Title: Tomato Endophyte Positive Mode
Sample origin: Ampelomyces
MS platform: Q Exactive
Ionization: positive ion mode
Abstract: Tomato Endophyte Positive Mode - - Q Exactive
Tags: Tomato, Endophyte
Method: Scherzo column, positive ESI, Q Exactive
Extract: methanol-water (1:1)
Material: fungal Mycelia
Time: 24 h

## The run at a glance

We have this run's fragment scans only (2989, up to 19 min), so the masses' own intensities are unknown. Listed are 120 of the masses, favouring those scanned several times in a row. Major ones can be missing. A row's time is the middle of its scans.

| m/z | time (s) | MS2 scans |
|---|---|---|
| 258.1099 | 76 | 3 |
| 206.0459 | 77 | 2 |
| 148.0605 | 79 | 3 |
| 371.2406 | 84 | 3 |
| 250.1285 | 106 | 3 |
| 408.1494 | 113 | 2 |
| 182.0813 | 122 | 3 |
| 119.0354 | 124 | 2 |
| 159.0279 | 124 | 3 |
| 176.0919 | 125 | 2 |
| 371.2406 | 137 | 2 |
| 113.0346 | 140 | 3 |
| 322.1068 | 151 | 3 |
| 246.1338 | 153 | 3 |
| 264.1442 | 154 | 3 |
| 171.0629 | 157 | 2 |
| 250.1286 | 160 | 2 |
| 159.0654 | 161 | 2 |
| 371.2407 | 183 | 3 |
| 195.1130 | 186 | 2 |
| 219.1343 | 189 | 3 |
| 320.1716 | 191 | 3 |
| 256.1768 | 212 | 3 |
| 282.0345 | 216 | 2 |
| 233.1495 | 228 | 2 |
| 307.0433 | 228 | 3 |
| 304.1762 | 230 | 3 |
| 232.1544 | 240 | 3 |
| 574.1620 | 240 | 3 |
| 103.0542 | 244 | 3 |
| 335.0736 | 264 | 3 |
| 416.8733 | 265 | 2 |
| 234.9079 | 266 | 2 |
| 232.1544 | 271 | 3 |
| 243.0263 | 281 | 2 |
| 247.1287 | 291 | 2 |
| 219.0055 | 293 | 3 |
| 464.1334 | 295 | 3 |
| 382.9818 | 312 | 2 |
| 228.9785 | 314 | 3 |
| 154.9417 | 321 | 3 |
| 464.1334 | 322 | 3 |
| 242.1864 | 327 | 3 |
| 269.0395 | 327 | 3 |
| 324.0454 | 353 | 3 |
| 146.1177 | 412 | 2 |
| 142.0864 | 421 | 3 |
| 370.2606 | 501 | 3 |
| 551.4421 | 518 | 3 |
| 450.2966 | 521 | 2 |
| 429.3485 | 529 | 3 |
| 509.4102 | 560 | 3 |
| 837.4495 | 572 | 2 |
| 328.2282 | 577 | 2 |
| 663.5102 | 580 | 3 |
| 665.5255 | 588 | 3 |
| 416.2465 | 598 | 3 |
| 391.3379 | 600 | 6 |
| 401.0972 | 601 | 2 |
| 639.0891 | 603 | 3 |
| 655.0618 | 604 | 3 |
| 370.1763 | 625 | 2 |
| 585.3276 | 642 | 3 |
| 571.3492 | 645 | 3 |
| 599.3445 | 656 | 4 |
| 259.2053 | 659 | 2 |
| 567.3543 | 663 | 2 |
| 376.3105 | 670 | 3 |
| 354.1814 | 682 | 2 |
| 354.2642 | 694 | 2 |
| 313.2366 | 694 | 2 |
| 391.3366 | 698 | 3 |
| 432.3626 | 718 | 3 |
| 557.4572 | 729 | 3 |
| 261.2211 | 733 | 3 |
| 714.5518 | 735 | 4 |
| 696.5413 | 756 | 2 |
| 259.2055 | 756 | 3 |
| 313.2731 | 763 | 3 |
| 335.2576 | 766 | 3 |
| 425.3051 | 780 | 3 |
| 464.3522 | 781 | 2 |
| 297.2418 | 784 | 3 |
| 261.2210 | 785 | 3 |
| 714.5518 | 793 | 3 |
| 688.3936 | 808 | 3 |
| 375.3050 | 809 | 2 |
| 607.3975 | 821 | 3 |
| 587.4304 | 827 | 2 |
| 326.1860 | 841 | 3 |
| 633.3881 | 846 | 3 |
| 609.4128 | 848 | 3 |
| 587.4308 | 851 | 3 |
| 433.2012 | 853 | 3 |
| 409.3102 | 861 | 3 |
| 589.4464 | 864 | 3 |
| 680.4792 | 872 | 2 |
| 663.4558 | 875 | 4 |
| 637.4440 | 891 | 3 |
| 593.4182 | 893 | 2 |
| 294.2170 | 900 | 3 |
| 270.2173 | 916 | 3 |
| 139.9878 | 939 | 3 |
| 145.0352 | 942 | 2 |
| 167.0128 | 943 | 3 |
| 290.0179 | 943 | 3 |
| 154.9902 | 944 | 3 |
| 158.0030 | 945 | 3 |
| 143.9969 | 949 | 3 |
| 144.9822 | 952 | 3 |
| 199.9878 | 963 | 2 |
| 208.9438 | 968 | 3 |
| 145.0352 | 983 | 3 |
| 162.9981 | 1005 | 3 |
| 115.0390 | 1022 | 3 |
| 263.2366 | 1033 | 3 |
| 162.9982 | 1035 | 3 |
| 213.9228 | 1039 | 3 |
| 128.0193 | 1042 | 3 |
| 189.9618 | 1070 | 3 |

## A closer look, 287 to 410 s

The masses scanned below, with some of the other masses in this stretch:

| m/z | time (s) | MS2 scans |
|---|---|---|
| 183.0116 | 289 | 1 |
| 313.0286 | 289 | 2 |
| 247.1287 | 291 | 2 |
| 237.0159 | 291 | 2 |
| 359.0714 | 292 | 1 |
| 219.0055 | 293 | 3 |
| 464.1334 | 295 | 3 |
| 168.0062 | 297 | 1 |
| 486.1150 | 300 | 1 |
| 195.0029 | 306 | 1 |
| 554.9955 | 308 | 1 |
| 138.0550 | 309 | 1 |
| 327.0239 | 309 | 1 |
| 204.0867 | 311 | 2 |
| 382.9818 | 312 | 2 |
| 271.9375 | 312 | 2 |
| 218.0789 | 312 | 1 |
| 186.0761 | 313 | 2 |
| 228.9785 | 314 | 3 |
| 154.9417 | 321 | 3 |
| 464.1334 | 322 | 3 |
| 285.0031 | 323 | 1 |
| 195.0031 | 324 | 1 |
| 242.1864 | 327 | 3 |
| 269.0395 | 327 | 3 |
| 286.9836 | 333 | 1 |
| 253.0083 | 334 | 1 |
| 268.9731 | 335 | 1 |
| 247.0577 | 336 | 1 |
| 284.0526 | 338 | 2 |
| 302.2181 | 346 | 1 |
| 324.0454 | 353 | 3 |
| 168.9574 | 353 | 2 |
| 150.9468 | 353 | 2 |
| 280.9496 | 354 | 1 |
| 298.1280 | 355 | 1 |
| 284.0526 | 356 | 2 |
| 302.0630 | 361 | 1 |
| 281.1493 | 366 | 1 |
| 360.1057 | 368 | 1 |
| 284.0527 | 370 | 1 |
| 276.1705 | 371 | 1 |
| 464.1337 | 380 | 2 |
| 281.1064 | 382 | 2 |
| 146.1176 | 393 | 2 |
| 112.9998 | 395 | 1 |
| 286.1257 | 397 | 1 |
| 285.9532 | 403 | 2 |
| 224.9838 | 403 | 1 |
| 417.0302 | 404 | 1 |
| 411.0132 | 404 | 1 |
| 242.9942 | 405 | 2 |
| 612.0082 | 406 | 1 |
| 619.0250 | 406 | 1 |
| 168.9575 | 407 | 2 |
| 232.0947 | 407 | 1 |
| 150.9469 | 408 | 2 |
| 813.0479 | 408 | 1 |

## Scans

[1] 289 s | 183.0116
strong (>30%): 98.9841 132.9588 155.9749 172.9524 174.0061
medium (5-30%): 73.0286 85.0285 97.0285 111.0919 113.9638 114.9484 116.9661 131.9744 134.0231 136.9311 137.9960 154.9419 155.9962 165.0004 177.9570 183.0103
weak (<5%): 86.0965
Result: Mass differences fit H2O to 165.0004, C5H8 to 114.9484. Fragments with one fitting formula: 97.0285 C5H5O2+, 85.0285 C4H5O2+.

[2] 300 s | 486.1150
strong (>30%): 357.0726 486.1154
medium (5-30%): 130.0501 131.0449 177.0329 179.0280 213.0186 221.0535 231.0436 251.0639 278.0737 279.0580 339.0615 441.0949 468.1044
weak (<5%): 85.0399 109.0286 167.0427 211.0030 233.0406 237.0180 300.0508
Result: Ion C17H25N3NaO10S+, likely [M+Na]+ of C17H25N3O10S; structure open. (p = 0.87). Likely class: Carboxylic acids and derivatives. This ion alone may not settle the call.
Annotated peaks:
  486.1154 C17H25N3NaO10S+ precursor
  468.1044 C17H23N3NaO9S+
  441.0949 C16H22N2NaO9S+
  357.0726 C12H18N2NaO7S+
  339.0615 C12H16N2NaO6S+
  221.0535 C8H10N2NaO4+
  167.0427 C5H8N2NaO3+
  131.0449 C4H7N2O3+
  130.0501 C5H8NO3+
  109.0286 C6H5O2+
  85.0399 C3H5N2O+

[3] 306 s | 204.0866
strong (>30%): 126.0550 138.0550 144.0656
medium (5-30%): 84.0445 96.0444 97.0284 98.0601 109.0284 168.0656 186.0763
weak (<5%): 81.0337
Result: [M+H-H2O]+ of N-acetylglucosamine (C8H15NO6); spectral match. CC(=O)NC1C(O)OC(CO)C(O)C1O Could also be N-Acetyl-D-Mannosamine (CC(=O)NC(C=O)C(O)C(O)C(O)CO). Belongs to Organooxygen compounds.
Annotated peaks:
  186.0763 C8H12NO4+
  168.0656 C8H10NO3+
  144.0656 C6H10NO3+
  138.0550 C7H8NO2+
  126.0550 C6H8NO2+
  109.0284 C6H5O2+
  98.0601 C5H8NO+
  97.0284 C5H5O2+
  96.0444 C5H6NO+
  84.0445 C4H6NO+
  81.0337 C5H5O+

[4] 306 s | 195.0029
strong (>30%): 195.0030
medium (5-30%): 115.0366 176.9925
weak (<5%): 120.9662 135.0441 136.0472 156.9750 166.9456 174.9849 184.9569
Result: Ion C3H9NaO6P+, likely [M+Na]+ of C3H9O6P; structure open. (p = 0.99).
Possible structures for C3H9O6P [M+Na]+ (probability):
  Glycerol 3-phosphate, O=P(O)(O)OCC(O)CO: 44%
  Glycerol 2-phosphate, O=P(O)(O)OC(CO)CO: 11%
  O=[PH](O)OOCC(O)CO (in silico): 8%
  1-hydroxypropan-2-yloxy dihydrogen phosphate, CC(CO)OOP(=O)(O)O: 5%
  other: 32%
Annotated peaks:
  195.0030 C3H9NaO6P+ precursor
  176.9925 C3H7NaO5P+
  120.9662 H3NaO4P+
  115.0366 C3H8NaO3+

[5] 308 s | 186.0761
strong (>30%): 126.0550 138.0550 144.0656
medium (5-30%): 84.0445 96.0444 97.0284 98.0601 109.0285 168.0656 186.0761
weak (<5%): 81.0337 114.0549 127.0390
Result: Ion formula C8H12NO4+; adduct and structure open. (p = 1.00). Likely class: Organooxygen compounds.
Annotated peaks:
  186.0761 C8H12NO4+ precursor
  168.0656 C8H10NO3+
  144.0656 C6H10NO3+
  138.0550 C7H8NO2+
  127.0390 C6H7O3+
  126.0550 C6H8NO2+
  114.0549 C5H8NO2+
  109.0285 C6H5O2+
  98.0601 C5H8NO+
  97.0284 C5H5O2+
  96.0444 C5H6NO+
  84.0445 C4H6NO+
  81.0337 C5H5O+

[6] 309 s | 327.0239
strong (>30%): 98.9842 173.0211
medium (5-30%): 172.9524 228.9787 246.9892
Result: Best ion formula, uncertain: C6H17O11P2+. (p = 0.73).
Possible structures for C6H16O11P2 [M+H]+ (probability):
  O=P(O)(O)OCC(O)COP(=O)(O)OCC(O)CO: 29%
  O=P(O)(O)OCC(CO)OP(=O)(O)OCC(O)CO: 22%
  other: 49%
Annotated peaks:
  173.0211 C3H10O6P+
  98.9842 H4O4P+

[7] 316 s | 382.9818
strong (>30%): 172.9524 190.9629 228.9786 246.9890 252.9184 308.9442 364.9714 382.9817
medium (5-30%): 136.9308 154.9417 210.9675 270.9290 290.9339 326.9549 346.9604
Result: Likely inorganic or metal-containing ion. (p = 0.80)

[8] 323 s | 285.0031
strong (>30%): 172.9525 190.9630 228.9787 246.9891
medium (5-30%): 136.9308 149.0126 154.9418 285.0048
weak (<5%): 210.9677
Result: Likely inorganic or metal-containing ion. (p = 0.80)

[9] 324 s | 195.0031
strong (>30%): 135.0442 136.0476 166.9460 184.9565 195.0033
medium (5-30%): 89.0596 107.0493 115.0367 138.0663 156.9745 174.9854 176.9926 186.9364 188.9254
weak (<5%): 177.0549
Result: Reads as calcium adduct ion (CaC7H9NOS+). (p = 0.55)

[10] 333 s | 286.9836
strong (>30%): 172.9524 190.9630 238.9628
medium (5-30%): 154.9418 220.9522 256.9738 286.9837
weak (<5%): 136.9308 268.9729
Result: Likely inorganic or metal-containing ion. (p = 0.65)

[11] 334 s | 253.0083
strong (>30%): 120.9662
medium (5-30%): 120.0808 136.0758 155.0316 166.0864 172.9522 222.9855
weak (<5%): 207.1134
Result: Mass differences fit H3PO4 to 155.0316, C5H8O4 to 120.9662.

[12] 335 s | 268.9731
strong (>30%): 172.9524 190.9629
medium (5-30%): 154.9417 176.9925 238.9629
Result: Likely inorganic or metal-containing ion. (p = 0.65)

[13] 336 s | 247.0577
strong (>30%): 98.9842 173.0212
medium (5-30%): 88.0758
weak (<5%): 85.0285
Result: [M+H]+ of C6H15O8P, probably glycero-3-phospho-(1'-glycerol), O=P(O)(OCC(O)CO)OCC(O)CO. (p = 0.71).
Possible structures for C6H15O8P [M+H]+ (probability):
  glycero-3-phospho-(1'-glycerol), O=P(O)(OCC(O)CO)OCC(O)CO: 71%
  O=P(O)(OCC(O)CO)OC(CO)CO: 4%
  other: 25%
Annotated peaks:
  173.0212 C3H10O6P+
  98.9842 H4O4P+
  85.0285 C4H5O2+

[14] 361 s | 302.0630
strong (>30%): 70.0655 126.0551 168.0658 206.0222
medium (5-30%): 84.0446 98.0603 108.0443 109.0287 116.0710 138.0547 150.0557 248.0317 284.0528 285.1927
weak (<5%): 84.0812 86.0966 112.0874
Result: Tentatively N-Acetyl-D-Glucosamine 6-Phosphate, CC(=O)NC1C(O)OC(COP(=O)(O)O)C(O)C1O (C8H16NO9P, [M+H]+). (p = 0.70). Likely class: Organooxygen compounds.
Possible structures for C8H16NO9P [M+H]+ (probability):
  N-Acetyl-D-Glucosamine 6-Phosphate, CC(=O)NC1C(O)OC(COP(=O)(O)O)C(O)C1O: 70%
  CC(=O)NC(C=O)C(O)C(O)C(O)COP(=O)(O)O: 3%
  other: 27%
Annotated peaks:
  284.0528 C8H15NO8P+
  248.0317 C8H11NO6P+
  206.0222 C6H9NO5P+
  150.0557 C8H8NO2+
  138.0547 C7H8NO2+
  126.0551 C6H8NO2+
  116.0710 C5H10NO2+
  109.0287 C6H5O2+
  108.0443 C6H6NO+
  98.0603 C5H8NO+
  86.0966 C5H12N+
  84.0812 C5H10N+
  84.0446 C4H6NO+
  70.0655 C4H8N+

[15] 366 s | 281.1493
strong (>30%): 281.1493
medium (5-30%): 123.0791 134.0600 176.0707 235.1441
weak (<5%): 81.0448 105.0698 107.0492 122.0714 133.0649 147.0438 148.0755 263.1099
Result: Best ion formula, uncertain: C14H21N2O4+. (p = 0.90). Likely class: Carboxylic acids and derivatives.
Possible structures for C14H20N2O4 [M+H]+ (probability):
  CCC(C)C(N=Cc1c(CO)cnc(C)c1O)C(=O)O: 9%
  Val-Tyr, CC(C)C(N)C(=O)NC(Cc1ccc(O)cc1)C(=O)O: 3%
  other: 88%
Annotated peaks:
  281.1493 C14H21N2O4+ precursor
  235.1441 C13H19N2O2+
  176.0707 C10H10NO2+
  148.0755 C9H10NO+
  147.0438 C9H7O2+
  134.0600 C8H8NO+
  133.0649 C9H9O+
  107.0492 C7H7O+
  105.0698 C8H9+
  81.0448 C4H5N2+

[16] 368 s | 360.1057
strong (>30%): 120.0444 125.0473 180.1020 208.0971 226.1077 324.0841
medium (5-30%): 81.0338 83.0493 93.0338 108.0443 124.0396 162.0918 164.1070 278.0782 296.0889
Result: Formula candidates: C16H19NNaO7+, score 0.38. Mass differences fit 2 H2O to 324.0841. Fragments with one fitting formula: 164.1070 C10H14NO+, 124.0396 C6H6NO2+, 108.0443 C6H6NO+, 93.0338 C6H5O+, 83.0493 C5H7O+, 81.0338 C5H5O+.

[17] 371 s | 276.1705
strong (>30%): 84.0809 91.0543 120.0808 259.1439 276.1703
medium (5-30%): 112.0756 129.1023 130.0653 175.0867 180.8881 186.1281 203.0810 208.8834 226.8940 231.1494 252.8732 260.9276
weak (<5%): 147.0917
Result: Ion C15H22N3O2+, likely [M+H]+ of C15H21N3O2; structure open. (p = 0.75). Likely class: Carboxylic acids and derivatives.
Possible structures for C15H21N3O2 [M+H]+ (probability):
  3-(4-aminobutyl)-6-benzylpiperazine-2,5-dione, NCCCCC1NC(=O)C(Cc2ccccc2)NC1=O: 37%
  other: 63%
Annotated peaks:
  276.1703 C15H22N3O2+ precursor
  259.1439 C15H19N2O2+
  231.1494 C14H19N2O+
  203.0810 C11H11N2O2+
  186.1281 C13H16N+
  175.0867 C10H11N2O+
  147.0917 C9H11N2+
  130.0653 C9H8N+
  129.1023 C6H13N2O+
  120.0808 C8H10N+
  112.0756 C6H10NO+
  91.0543 C7H7+
  84.0809 C5H10N+

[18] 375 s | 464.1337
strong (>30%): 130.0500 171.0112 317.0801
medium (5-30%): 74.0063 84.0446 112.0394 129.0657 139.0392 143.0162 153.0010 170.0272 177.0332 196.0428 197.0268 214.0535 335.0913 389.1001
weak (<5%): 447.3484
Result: Ion C17H26N3O10S+, likely [M+H]+ of C17H25N3O10S; structure open. (p = 0.98). Likely class: Carboxylic acids and derivatives.
Annotated peaks:
  389.1001 C15H21N2O8S+
  335.0913 C12H19N2O7S+
  317.0801 C12H17N2O6S+
  214.0535 C9H12NO3S+
  197.0268 C9H9O3S+
  196.0428 C9H10NO2S+
  171.0112 C7H7O3S+
  170.0272 C7H8NO2S+
  153.0010 C7H5O2S+
  143.0162 C6H7O2S+
  139.0392 C7H7O3+
  130.0500 C5H8NO3+
  129.0657 C5H9N2O2+
  112.0394 C5H6NO2+
  84.0446 C4H6NO+
  74.0063 C2H4NS+

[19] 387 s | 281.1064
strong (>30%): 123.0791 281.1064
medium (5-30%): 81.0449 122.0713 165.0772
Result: Tentatively Cc1ncc(Cn2c(C)c(CCO)sc2=O)c(N)n1 (C12H16N4O2S, [M+H]+). (p = 0.66).
Possible structures for C12H16N4O2S [M+H]+ (probability):
  Cc1ncc(Cn2c(C)c(CCO)sc2=O)c(N)n1: 66%
  other: 34%
Annotated peaks:
  281.1064 C12H17N4O2S+ precursor
  165.0772 C7H9N4O+
  123.0791 C6H9N3+•
  122.0713 C6H8N3+
  81.0449 C4H5N2+

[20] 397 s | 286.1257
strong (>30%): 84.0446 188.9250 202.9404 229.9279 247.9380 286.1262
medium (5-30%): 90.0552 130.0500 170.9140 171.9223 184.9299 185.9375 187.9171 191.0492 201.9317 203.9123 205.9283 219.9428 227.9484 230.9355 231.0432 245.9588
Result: Fragments with one fitting formula: 130.0500 C5H8NO3+, 90.0552 C3H8NO2+, 84.0446 C4H6NO+. Often a marker: 84.0446 (glutamate or glutamine fragment); isomers are possible.

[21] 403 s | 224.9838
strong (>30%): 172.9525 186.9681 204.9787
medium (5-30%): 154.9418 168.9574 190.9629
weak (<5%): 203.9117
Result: Likely inorganic or metal-containing ion. (p = 0.80)

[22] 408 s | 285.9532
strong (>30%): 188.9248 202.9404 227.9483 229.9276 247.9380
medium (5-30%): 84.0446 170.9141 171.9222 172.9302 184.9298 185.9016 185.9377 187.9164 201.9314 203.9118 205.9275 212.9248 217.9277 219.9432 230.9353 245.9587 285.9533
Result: Reads as iron adduct ion (FeC6H11O7Cl+). (p = 0.91)

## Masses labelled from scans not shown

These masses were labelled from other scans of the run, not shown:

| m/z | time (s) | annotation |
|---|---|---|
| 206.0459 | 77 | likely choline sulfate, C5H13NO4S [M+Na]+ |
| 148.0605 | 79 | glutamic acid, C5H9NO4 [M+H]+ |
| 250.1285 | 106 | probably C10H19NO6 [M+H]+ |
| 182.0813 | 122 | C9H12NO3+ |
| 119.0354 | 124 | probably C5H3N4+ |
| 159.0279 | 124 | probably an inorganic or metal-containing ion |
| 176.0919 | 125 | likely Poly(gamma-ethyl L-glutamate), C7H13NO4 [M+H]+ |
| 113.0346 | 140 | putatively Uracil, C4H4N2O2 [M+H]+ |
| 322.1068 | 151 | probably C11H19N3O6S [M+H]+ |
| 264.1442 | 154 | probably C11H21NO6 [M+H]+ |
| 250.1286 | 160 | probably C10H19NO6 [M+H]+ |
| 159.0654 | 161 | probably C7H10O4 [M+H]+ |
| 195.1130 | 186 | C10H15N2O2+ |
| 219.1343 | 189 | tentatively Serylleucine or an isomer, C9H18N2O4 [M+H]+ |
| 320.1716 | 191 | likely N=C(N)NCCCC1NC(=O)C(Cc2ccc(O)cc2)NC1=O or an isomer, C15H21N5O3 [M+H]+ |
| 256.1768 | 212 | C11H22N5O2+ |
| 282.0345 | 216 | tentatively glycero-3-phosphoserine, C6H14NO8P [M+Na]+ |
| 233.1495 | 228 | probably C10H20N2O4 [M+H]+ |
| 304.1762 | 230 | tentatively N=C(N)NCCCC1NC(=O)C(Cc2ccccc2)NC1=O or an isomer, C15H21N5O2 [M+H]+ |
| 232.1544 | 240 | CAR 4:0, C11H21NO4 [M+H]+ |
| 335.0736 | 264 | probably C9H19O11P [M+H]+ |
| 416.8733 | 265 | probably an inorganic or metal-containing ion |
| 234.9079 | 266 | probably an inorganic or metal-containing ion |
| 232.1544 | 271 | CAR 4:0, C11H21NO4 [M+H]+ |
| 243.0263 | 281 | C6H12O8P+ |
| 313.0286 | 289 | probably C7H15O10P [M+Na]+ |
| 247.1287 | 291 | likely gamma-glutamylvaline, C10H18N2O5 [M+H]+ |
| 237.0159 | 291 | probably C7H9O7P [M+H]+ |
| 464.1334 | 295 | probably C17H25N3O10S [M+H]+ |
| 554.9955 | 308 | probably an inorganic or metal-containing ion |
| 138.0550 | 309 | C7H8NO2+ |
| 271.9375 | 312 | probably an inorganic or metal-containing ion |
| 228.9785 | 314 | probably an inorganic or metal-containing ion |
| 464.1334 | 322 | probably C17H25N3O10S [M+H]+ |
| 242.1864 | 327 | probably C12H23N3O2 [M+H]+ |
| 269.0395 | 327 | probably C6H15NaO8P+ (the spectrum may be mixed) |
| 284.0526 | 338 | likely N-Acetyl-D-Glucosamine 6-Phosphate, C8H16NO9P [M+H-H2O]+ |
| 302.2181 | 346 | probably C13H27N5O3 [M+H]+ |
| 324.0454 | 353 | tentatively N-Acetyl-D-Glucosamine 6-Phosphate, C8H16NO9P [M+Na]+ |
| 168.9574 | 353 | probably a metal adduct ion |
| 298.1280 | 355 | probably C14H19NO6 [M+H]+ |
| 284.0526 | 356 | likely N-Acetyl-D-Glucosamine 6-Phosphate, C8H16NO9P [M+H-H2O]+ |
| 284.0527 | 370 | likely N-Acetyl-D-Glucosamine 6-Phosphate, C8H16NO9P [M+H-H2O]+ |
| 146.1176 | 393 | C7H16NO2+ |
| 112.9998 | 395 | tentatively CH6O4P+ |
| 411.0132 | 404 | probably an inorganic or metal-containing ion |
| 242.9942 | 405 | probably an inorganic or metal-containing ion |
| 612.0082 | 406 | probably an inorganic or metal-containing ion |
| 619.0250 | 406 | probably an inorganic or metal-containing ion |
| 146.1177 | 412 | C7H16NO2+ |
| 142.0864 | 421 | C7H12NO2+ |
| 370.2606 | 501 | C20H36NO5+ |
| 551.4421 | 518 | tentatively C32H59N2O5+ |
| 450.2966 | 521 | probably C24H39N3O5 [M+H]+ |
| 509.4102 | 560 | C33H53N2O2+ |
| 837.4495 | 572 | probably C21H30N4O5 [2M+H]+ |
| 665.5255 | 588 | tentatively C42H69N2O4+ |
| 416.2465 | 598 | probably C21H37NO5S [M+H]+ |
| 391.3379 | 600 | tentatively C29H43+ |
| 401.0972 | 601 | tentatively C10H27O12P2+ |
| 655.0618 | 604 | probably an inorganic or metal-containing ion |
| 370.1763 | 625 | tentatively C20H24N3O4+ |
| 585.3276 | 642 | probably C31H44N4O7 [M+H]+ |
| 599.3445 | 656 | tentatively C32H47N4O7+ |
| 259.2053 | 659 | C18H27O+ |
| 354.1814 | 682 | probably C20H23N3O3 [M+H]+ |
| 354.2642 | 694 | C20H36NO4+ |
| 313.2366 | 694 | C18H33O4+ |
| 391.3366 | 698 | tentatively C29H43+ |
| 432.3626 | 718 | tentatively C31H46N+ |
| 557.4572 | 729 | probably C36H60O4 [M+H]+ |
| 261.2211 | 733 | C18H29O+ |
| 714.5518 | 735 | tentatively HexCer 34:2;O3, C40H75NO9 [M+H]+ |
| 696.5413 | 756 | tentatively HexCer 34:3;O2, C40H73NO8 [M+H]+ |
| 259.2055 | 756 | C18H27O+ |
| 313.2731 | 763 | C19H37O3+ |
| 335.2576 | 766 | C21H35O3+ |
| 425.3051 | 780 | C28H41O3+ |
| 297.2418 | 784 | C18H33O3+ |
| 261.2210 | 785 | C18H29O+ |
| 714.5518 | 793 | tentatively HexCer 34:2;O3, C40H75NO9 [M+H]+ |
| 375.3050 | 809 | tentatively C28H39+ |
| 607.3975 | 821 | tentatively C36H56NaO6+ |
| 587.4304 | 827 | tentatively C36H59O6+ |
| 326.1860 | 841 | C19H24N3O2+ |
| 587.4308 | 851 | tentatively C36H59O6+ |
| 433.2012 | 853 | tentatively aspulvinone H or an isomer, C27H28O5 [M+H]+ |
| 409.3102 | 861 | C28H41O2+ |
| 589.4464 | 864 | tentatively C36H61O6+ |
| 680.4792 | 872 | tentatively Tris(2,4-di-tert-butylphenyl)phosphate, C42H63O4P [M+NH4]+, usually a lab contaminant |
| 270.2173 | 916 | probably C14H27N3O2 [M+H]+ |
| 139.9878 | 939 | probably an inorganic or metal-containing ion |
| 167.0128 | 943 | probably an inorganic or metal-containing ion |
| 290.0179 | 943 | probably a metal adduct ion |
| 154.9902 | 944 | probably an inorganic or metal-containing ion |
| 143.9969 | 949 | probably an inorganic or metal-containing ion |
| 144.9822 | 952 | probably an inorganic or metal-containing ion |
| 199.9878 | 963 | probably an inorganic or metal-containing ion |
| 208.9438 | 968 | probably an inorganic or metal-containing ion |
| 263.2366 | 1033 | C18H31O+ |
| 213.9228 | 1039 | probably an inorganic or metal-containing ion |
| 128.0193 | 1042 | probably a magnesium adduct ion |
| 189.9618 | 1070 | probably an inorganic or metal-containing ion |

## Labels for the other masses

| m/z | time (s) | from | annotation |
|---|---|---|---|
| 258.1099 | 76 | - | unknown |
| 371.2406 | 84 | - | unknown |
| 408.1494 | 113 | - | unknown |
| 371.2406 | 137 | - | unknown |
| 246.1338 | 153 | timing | probably [M+H-H2O]+ of the molecule that gives 264.1442 (C11H21NO6) |
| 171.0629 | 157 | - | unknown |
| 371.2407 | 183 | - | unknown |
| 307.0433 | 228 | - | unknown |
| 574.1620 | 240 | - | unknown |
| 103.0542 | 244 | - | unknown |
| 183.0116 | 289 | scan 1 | unknown |
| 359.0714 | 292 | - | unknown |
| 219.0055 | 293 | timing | probably [M+H-H2O]+ of the molecule that gives 237.0159 (C7H9O7P) |
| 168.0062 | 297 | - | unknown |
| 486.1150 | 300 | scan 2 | probably C17H25N3O10S [M+Na]+ |
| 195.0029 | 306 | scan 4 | probably C3H9O6P [M+Na]+ |
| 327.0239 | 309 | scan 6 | tentatively C6H17O11P2+ |
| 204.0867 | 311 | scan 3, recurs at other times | putatively N-acetylglucosamine or an isomer, C8H15NO6 [M+H-H2O]+ (perhaps background, or a peak's tail) |
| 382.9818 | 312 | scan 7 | probably an inorganic or metal-containing ion |
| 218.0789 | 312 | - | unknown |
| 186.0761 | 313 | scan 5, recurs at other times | C8H12NO4+ (perhaps background, or a peak's tail) |
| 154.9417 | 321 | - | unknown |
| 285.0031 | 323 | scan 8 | probably an inorganic or metal-containing ion |
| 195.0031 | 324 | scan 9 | probably a calcium adduct ion |
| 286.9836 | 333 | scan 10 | probably an inorganic or metal-containing ion |
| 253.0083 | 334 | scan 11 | unknown |
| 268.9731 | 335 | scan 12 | probably an inorganic or metal-containing ion |
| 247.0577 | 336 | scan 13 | likely glycero-3-phospho-(1'-glycerol), C6H15O8P [M+H]+ |
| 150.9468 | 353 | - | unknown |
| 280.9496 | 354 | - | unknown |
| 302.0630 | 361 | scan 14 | tentatively N-Acetyl-D-Glucosamine 6-Phosphate, C8H16NO9P [M+H]+ |
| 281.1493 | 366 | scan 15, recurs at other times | tentatively C14H21N2O4+ (perhaps background, or a peak's tail) |
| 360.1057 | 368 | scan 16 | unknown |
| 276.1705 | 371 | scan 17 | probably C15H21N3O2 [M+H]+ |
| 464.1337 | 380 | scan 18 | probably C17H25N3O10S [M+H]+ |
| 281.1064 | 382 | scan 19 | tentatively Cc1ncc(Cn2c(C)c(CCO)sc2=O)c(N)n1, C12H16N4O2S [M+H]+ |
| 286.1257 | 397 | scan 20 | unknown |
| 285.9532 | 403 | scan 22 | probably an iron adduct ion |
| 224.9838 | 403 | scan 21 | probably an inorganic or metal-containing ion |
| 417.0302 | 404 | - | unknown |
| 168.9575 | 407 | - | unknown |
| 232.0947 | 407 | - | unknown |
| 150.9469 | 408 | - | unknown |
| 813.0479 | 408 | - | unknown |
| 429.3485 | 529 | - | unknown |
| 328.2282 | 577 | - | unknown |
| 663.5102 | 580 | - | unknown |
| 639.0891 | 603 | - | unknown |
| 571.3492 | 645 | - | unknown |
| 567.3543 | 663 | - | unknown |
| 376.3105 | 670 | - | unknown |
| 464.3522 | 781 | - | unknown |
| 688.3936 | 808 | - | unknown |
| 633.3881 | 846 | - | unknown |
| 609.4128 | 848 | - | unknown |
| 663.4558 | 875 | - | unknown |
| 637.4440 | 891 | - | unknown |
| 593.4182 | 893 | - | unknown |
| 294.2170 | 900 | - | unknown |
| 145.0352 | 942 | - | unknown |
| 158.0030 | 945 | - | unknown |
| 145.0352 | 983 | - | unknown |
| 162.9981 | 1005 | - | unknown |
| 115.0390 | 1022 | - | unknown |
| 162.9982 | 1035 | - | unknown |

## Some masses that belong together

- At 154 s, 2 masses probably come from one molecule, C11H21NO6: 264.1442 [M+H]+ and 246.1338 [M+H-H2O]+.
- At 291 s, 2 masses probably come from one molecule, C7H9O7P: 237.0159 [M+H]+ and 219.0055 [M+H-H2O]+.